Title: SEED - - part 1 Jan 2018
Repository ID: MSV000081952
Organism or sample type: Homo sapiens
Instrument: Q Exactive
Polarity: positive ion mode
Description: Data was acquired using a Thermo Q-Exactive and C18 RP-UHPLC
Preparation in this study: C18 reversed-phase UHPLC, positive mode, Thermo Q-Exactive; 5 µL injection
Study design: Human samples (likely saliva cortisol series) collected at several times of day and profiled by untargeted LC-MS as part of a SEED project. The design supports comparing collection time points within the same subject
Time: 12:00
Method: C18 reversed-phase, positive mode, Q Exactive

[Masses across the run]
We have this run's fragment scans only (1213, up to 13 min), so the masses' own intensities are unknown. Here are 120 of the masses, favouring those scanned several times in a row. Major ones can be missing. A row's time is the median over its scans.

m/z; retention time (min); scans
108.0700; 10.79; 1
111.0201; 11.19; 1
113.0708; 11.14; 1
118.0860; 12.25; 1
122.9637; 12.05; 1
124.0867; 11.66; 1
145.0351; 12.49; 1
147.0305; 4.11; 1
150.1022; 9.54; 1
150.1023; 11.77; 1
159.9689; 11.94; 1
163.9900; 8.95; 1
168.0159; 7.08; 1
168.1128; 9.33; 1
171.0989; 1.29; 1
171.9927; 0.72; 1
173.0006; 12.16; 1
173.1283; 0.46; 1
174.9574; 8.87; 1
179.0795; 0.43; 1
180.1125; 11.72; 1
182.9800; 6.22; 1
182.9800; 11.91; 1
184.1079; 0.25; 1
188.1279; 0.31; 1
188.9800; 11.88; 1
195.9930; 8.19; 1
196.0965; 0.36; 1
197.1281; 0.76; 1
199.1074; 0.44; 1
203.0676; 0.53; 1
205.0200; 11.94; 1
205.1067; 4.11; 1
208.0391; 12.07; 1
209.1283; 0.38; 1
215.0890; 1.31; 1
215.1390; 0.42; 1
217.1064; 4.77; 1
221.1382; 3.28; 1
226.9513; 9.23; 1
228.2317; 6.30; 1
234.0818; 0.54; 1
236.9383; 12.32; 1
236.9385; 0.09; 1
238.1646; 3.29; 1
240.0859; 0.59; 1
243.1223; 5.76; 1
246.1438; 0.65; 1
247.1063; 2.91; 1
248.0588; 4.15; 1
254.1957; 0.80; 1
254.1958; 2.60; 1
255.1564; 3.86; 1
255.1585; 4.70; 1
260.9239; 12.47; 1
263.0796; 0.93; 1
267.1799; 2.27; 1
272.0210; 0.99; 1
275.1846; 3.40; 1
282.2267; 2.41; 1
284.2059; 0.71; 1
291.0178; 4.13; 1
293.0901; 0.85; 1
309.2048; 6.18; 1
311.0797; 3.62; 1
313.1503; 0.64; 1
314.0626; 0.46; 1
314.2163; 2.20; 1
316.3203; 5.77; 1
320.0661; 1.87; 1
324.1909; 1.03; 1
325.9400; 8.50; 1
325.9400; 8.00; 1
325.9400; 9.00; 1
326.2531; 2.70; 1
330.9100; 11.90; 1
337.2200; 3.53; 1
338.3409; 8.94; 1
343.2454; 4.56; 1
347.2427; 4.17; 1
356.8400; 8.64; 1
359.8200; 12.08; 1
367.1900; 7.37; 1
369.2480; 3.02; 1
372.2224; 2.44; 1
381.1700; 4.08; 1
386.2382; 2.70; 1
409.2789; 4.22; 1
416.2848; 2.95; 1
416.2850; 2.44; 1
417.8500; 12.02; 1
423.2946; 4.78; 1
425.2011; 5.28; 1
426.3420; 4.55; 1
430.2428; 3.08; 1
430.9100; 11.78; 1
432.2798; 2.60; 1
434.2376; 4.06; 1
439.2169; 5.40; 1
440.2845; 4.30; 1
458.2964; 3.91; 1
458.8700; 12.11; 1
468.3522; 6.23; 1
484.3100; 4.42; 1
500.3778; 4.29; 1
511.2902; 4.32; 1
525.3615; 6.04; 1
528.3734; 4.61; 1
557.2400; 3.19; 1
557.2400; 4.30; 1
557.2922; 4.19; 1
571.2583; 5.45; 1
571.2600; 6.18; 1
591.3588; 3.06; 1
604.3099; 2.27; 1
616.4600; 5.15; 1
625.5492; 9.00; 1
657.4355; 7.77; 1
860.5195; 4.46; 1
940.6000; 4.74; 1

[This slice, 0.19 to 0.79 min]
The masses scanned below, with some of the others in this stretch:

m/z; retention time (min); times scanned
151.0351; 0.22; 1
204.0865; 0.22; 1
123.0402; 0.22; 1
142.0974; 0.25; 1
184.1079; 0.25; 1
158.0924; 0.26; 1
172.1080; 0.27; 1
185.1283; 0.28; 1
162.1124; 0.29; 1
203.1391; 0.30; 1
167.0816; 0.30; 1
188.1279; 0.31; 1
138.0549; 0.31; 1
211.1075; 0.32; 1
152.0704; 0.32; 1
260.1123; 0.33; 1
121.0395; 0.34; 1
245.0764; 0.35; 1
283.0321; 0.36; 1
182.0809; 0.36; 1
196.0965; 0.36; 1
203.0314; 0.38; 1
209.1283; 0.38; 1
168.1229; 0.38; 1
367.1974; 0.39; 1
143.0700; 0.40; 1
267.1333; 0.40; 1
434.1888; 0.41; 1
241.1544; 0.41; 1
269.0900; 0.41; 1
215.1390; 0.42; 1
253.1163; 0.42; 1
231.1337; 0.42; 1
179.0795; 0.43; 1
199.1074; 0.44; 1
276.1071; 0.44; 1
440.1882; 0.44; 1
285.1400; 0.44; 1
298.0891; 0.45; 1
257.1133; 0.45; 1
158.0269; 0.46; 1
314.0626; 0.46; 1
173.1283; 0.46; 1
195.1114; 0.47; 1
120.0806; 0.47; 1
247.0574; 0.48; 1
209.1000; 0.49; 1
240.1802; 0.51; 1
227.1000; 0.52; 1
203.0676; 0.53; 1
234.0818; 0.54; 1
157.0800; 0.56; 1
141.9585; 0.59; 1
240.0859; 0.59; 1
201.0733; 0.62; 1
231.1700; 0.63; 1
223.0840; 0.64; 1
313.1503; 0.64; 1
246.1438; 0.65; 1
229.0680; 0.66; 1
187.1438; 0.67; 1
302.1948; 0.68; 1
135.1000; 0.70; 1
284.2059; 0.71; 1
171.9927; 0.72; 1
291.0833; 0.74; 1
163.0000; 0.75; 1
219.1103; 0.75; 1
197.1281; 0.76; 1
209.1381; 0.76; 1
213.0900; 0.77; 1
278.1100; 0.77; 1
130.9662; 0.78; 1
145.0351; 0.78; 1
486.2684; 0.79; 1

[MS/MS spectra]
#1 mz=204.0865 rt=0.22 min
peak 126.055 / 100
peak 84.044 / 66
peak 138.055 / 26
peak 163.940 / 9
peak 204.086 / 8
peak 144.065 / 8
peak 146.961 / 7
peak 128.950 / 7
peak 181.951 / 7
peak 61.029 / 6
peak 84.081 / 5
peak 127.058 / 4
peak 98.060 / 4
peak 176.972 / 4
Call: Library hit: N-acetylglucosamine; C8H15NO6; [M+H-H2O]+; CC(=O)NC1C(O)OC(CO)C(O)C1O.

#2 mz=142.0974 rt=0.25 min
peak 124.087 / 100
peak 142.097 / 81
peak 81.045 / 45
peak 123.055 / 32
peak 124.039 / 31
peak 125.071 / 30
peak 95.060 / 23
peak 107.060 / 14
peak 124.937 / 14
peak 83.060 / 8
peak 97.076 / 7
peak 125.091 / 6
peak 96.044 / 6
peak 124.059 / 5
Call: [M+H]+ of C6H11N3O. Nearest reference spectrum Histidinol, NC(CO)Cc1cnc[nH]1; the fit is partial, so an isomer is as likely.

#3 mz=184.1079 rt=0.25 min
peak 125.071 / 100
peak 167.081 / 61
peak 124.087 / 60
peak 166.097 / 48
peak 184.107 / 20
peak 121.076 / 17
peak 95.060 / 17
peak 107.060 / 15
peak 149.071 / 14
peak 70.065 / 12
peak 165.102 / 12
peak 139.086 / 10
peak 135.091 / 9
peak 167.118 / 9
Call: C8H14N3O2+; most likely C8H13N3O2 as [M+H]+. No structure assigned. Confidence 0.84.

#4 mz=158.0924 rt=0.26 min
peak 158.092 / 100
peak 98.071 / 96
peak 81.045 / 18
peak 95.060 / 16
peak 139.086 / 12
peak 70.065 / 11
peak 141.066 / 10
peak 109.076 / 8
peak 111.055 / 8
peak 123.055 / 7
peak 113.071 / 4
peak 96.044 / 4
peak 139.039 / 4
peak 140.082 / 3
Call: C6H12N3O2+; most likely C6H11N3O2 as [M+H]+. No structure assigned. Confidence 0.84.

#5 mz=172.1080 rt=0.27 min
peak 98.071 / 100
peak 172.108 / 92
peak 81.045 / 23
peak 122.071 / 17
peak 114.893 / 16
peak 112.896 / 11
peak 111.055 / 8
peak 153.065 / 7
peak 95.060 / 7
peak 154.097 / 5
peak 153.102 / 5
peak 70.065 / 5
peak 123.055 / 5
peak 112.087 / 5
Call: C7H14N3O2+; most likely C7H13N3O2 as [M+H]+. No structure assigned. Confidence 0.91.

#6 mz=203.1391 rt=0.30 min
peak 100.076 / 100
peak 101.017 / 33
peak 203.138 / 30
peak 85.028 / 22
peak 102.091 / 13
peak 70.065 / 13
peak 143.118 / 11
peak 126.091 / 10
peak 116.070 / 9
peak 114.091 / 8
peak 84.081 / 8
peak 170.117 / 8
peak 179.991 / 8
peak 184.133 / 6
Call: Ion formula C9H19N2O3+; adduct and structure open. Confidence 0.99.

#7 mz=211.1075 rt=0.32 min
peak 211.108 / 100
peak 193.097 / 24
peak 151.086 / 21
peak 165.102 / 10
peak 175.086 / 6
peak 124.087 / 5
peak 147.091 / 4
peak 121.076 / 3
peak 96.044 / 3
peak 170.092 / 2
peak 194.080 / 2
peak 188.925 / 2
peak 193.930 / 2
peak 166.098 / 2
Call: Ion formula C10H15N2O3+; adduct and structure open. Confidence 0.98.

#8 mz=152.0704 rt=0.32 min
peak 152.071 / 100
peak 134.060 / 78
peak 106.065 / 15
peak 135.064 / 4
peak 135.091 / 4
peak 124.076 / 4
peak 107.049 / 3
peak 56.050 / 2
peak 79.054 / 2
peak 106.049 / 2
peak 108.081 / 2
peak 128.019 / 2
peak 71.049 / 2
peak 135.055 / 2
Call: Ion formula C8H10NO2+; adduct and structure open. Confidence 1.00.

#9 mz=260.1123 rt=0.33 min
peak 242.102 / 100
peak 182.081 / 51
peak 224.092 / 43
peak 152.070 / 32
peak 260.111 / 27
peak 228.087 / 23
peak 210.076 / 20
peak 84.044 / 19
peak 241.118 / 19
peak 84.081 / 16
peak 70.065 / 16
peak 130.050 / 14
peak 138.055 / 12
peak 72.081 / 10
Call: Ion formula C11H18NO6+; adduct and structure open. Confidence 0.99.

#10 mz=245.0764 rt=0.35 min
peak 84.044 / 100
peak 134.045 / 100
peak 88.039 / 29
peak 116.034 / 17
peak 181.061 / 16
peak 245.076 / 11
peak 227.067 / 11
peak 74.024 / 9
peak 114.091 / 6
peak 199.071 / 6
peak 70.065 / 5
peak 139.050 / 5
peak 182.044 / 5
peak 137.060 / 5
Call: Mass differences fit H2O to 227.067, CH2O2 + H2O to 181.061, C5H7NO3 to 116.034. [M+H]+ of C9H12N2O6; a weak lead is PyroGlu-Asp, O=C(O)CC(NC(=O)C1CCC(=O)N1)C(=O)O or something close to it. Confidence 0.66.

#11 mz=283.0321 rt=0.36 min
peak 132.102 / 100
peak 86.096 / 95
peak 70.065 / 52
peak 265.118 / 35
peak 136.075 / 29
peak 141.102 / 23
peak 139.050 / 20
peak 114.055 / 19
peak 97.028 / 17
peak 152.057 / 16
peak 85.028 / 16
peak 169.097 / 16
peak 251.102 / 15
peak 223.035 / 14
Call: Appears at about the same time as scan 10, and the two masses fit one molecule, C9H12N2O6, as [M+H]+ there and [M+K]+ here. From this scan alone: Low-mass fragments fit 139.050 C6H7N2O2+, 114.055 C5H8NO2+, 97.028 C5H5O2+, 85.028 C4H5O2+, 70.065 C4H8N+. No formula scored well. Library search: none.

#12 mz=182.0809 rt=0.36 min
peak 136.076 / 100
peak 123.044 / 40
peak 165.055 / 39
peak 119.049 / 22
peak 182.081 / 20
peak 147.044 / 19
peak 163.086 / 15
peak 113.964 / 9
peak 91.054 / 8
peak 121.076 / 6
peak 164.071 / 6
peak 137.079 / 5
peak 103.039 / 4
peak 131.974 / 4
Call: Level 2: Tyrosine | C9H11NO3 | [M+H]+ | NC(Cc1ccc(O)cc1)C(=O)O

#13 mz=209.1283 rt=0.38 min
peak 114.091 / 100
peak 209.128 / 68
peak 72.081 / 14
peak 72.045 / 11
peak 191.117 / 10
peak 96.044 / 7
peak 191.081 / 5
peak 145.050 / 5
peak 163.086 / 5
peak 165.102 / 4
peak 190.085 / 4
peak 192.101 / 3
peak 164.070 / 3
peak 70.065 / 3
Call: Ion formula C11H17N2O2+; adduct and structure open. Confidence 0.99.

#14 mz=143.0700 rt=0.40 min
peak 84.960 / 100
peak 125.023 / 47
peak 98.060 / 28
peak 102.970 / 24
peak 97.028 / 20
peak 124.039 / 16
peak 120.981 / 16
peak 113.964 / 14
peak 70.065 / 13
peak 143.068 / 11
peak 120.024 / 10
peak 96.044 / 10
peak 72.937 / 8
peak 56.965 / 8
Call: Mass differences fit C2H6O to 97.028. Low-mass fragments fit 98.060 C5H8NO+, 97.028 C5H5O2+, 96.044 C5H6NO+, 70.065 C4H8N+. No formula scored well. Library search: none.

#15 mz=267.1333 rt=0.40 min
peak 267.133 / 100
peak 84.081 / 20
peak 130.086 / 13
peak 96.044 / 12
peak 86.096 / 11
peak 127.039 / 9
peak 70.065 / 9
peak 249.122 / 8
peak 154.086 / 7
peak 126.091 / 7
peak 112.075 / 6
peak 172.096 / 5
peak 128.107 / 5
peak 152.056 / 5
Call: Ion formula probably C13H19N2O4+. Confidence 0.79.

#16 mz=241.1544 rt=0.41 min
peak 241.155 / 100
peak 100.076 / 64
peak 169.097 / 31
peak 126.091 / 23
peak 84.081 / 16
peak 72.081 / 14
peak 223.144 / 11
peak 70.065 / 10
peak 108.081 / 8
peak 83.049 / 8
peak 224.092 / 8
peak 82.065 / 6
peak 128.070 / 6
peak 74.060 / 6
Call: Ion formula C12H21N2O3+; adduct and structure open. Confidence 0.99.

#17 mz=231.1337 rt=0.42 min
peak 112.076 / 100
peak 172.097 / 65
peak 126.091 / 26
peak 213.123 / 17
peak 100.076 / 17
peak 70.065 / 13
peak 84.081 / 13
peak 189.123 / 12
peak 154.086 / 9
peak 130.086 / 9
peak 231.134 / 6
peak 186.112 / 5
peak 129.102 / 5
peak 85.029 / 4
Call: C10H19N2O4+; most likely C10H18N2O4 as [M+H]+. No structure assigned. Confidence 0.93.

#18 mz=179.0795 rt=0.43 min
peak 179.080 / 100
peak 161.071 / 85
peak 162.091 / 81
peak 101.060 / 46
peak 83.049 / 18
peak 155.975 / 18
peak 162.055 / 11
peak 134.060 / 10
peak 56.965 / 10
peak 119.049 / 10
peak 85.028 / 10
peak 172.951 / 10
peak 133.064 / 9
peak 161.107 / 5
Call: Low-mass fragments fit 101.060 C5H9O2+, 85.028 C4H5O2+, 83.049 C5H7O+. No formula scored well. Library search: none.

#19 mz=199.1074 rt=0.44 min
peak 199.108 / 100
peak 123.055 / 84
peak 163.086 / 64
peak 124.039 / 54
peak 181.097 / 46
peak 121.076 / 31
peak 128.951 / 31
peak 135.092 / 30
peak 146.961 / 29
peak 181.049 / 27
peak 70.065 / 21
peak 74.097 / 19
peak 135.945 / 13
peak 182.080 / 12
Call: Comes out with scan 12, and the two masses fit one molecule, C9H11NO3, as [M+H]+ there and [M+NH4]+ here. That would make the ion C9H15N2O3+.
Possible structures for C9H14N2O3 [M+H]+ (probability): 2-Methyl-3-(2',3',4'-trihydroxybutyl)pyrazine, Cc1nccnc1CC(O)C(O)CO 23%; something else 77%

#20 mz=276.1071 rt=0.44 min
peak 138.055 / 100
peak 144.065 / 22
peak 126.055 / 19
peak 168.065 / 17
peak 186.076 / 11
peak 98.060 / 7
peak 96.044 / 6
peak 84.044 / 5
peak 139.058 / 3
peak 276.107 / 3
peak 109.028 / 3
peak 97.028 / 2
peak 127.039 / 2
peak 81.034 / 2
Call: Ion formula C11H18NO7+; adduct and structure open. Confidence 1.00.

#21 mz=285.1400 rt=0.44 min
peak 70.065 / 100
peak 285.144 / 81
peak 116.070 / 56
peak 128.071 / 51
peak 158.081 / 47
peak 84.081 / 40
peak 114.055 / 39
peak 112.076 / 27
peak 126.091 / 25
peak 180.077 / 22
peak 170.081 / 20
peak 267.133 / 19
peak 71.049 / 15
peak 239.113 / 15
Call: Low-mass fragments fit 158.081 C7H12NO3+, 116.070 C5H10NO2+, 114.055 C5H8NO2+, 84.081 C5H10N+, 70.065 C4H8N+. No formula scored well. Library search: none.

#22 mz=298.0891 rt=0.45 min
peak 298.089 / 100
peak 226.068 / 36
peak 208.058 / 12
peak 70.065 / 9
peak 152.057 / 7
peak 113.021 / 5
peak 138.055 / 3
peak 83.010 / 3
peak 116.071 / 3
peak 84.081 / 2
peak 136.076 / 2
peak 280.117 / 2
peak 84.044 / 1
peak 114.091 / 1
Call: C11H17NNaO7+; most likely C11H17NO7 as [M+Na]+. No structure assigned. Confidence 0.92.
Possible structures for C11H17NO7 [M+Na]+ (probability): CC(O)=NC1C2OCC(O2)C(O)C1OC(C)C(=O)O 48%; CC(=O)NC1C2COC(O2)C(O)C1OC(C)C(=O)O 5%; something else 47%

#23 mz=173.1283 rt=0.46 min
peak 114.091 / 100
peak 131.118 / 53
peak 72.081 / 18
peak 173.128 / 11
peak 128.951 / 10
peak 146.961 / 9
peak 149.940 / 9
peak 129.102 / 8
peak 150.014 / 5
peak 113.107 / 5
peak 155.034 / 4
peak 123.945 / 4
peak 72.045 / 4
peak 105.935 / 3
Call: C8H17N2O2+; most likely C8H16N2O2 as [M+H]+. No structure assigned. Confidence 0.96.

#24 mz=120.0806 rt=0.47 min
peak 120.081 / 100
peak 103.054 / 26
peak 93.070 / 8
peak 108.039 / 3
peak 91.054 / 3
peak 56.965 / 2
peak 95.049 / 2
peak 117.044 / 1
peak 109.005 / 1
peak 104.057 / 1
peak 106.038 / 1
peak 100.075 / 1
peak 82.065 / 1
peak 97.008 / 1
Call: Ion formula C8H10N+; adduct and structure open. Confidence 1.00.

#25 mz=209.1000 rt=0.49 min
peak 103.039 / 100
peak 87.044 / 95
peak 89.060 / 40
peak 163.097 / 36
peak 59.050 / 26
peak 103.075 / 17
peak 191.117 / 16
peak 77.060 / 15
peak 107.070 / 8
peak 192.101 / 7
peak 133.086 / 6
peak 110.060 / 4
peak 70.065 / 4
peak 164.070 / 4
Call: Ion formula C8H17O6+; adduct and structure open. Confidence 0.91.

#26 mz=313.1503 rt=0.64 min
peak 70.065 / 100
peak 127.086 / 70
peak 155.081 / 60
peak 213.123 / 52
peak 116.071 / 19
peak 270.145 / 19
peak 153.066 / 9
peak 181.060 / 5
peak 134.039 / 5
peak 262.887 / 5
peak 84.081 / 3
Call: C13H21N4O5+; most likely C13H20N4O5 as [M+H]+. No structure assigned. Confidence 1.00.
Possible structures for C13H20N4O5 [M+H]+ (probability): NC(=O)NCC(=O)N1CCCC1C(=O)N1CCCC1C(=O)O (in silico) 19%; something else 81%

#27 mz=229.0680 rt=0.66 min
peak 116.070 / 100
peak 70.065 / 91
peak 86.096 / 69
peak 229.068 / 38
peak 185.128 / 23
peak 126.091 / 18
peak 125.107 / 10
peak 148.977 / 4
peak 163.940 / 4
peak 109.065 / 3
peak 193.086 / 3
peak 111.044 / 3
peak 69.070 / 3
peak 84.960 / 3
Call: Low-mass fragments fit 70.065 C4H8N+. No formula scored well. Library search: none.

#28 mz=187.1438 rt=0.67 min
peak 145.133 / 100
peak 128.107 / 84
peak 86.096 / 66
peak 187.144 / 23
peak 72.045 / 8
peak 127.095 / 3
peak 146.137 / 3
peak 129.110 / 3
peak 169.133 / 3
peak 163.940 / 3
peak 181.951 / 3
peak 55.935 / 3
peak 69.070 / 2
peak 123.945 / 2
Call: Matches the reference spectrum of N-(5-acetamidopentyl)acetamide. Formula C9H18N2O2, ion [M+H]+, structure CC(=O)NCCCCCNC(C)=O.

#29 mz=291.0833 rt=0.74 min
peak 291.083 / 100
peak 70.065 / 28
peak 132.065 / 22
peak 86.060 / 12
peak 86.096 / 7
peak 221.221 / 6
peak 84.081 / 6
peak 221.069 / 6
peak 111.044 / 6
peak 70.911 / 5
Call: Low-mass fragments fit 132.065 C5H10NO3+, 86.096 C5H12N+, 86.060 C4H8NO+, 84.081 C5H10N+, 70.065 C4H8N+. No formula scored well. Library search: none.

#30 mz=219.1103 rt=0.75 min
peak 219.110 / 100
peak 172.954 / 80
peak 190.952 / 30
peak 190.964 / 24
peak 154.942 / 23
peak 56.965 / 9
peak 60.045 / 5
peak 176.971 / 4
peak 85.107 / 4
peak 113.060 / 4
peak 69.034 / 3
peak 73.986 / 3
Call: Ion formula C10H16N2NaO2+; adduct and structure open. Another ion of the same compound would help confirm this. Much of the strong signal is not assigned to this ion.

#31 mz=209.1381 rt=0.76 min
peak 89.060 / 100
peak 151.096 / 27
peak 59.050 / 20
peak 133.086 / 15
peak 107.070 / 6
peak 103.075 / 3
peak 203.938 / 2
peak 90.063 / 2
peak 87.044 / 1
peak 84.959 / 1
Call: Ion formula C9H21O5+; adduct and structure open. Confidence 1.00.

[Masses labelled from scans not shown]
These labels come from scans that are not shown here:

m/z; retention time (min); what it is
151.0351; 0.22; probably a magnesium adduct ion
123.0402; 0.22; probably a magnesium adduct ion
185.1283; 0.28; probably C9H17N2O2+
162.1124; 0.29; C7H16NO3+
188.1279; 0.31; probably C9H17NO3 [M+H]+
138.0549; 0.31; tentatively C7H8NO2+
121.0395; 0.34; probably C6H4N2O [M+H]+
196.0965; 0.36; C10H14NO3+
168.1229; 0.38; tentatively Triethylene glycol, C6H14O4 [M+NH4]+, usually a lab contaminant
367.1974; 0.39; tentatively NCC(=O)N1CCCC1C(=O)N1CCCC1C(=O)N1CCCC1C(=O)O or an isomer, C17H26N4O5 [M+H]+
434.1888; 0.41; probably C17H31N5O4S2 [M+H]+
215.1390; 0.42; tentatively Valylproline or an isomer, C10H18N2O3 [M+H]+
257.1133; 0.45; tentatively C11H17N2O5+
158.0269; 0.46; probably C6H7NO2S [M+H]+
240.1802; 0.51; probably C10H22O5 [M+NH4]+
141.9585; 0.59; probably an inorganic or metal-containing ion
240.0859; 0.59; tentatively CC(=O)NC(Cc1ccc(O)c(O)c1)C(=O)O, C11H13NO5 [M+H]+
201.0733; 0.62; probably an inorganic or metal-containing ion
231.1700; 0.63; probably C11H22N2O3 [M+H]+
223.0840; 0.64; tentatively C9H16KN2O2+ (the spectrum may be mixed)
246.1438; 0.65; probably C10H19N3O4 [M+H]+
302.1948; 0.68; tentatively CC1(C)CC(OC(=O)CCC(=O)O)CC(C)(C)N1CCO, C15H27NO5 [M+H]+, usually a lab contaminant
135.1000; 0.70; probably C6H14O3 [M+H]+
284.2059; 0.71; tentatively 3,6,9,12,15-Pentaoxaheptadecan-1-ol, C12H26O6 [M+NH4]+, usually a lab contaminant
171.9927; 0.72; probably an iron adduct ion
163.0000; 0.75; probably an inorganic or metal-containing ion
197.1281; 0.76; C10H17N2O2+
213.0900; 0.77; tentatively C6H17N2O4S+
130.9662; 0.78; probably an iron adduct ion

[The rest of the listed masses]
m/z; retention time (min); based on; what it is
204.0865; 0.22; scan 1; putatively N-acetylglucosamine, C8H15NO6 [M+H-H2O]+
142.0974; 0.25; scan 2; tentatively Histidinol or an isomer, C6H11N3O [M+H]+
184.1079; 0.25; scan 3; probably C8H13N3O2 [M+H]+
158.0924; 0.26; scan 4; probably C6H11N3O2 [M+H]+
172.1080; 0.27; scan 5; probably C7H13N3O2 [M+H]+
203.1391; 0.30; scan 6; C9H19N2O3+
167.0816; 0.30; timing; probably [M+H-NH3]+ of the molecule that gives 184.1079 (C8H13N3O2)
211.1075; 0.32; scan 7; C10H15N2O3+
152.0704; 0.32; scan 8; C8H10NO2+
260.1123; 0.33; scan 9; C11H18NO6+
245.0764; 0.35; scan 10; tentatively PyroGlu-Asp or an isomer, C9H12N2O6 [M+H]+
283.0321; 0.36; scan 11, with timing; probably [M+K]+ of the molecule that gives 245.0764 (tentatively PyroGlu-Asp or an isomer)
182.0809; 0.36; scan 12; putatively Tyrosine, C9H11NO3 [M+H]+
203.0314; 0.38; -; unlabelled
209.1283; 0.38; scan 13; C11H17N2O2+
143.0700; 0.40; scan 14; unlabelled
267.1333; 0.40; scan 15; tentatively C13H19N2O4+
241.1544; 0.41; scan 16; C12H21N2O3+
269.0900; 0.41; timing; probably [M+K]+ of the molecule that gives 231.1337 (C10H18N2O4)
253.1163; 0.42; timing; probably [M+Na]+ of the molecule that gives 231.1337 (C10H18N2O4)
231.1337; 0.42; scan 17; probably C10H18N2O4 [M+H]+
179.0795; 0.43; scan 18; unlabelled
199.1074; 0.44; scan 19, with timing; probably [M+NH4]+ of the molecule that gives 182.0809 (putatively Tyrosine)
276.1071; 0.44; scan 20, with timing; probably [M+H]+ of the molecule that gives 298.0891 (C11H17NO7)
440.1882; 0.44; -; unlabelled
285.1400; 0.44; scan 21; unlabelled
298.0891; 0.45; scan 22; probably C11H17NO7 [M+Na]+
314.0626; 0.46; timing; probably [M+K]+ of the molecule that gives 298.0891 (C11H17NO7)
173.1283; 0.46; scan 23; probably C8H16N2O2 [M+H]+
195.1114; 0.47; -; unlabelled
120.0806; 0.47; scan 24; C8H10N+
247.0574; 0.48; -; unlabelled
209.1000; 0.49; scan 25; C8H17O6+
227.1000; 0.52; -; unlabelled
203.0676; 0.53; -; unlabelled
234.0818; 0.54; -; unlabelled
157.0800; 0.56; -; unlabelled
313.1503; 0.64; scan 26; probably C13H20N4O5 [M+H]+
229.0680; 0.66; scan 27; unlabelled
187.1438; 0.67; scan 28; putatively N-(5-acetamidopentyl)acetamide, C9H18N2O2 [M+H]+
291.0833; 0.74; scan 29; unlabelled
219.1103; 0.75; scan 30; probably C10H16N2NaO2+ (the spectrum may be mixed)
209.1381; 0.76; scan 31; C9H21O5+
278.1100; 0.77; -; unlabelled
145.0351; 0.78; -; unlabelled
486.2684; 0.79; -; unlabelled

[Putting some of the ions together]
- At 0.25 min, 2 masses probably come from one molecule, C8H13N3O2: 184.1079 [M+H]+ and 167.0816 [M+H-NH3]+.
- At 0.35 min, 2 masses probably come from one molecule, tentatively PyroGlu-Asp or an isomer (C9H12N2O6): 245.0764 [M+H]+ and 283.0321 [M+K]+.
- At 0.36 min, 2 masses probably come from one molecule, putatively Tyrosine (C9H11NO3): 182.0809 [M+H]+ and 199.1074 [M+NH4]+.
- At 0.42 min, 3 masses probably come from one molecule, C10H18N2O4: 231.1337 [M+H]+, 253.1163 [M+Na]+ and 269.0900 [M+K]+.
- At 0.45 min, 3 masses probably come from one molecule, C11H17NO7: 298.0891 [M+Na]+, 276.1071 [M+H]+ and 314.0626 [M+K]+.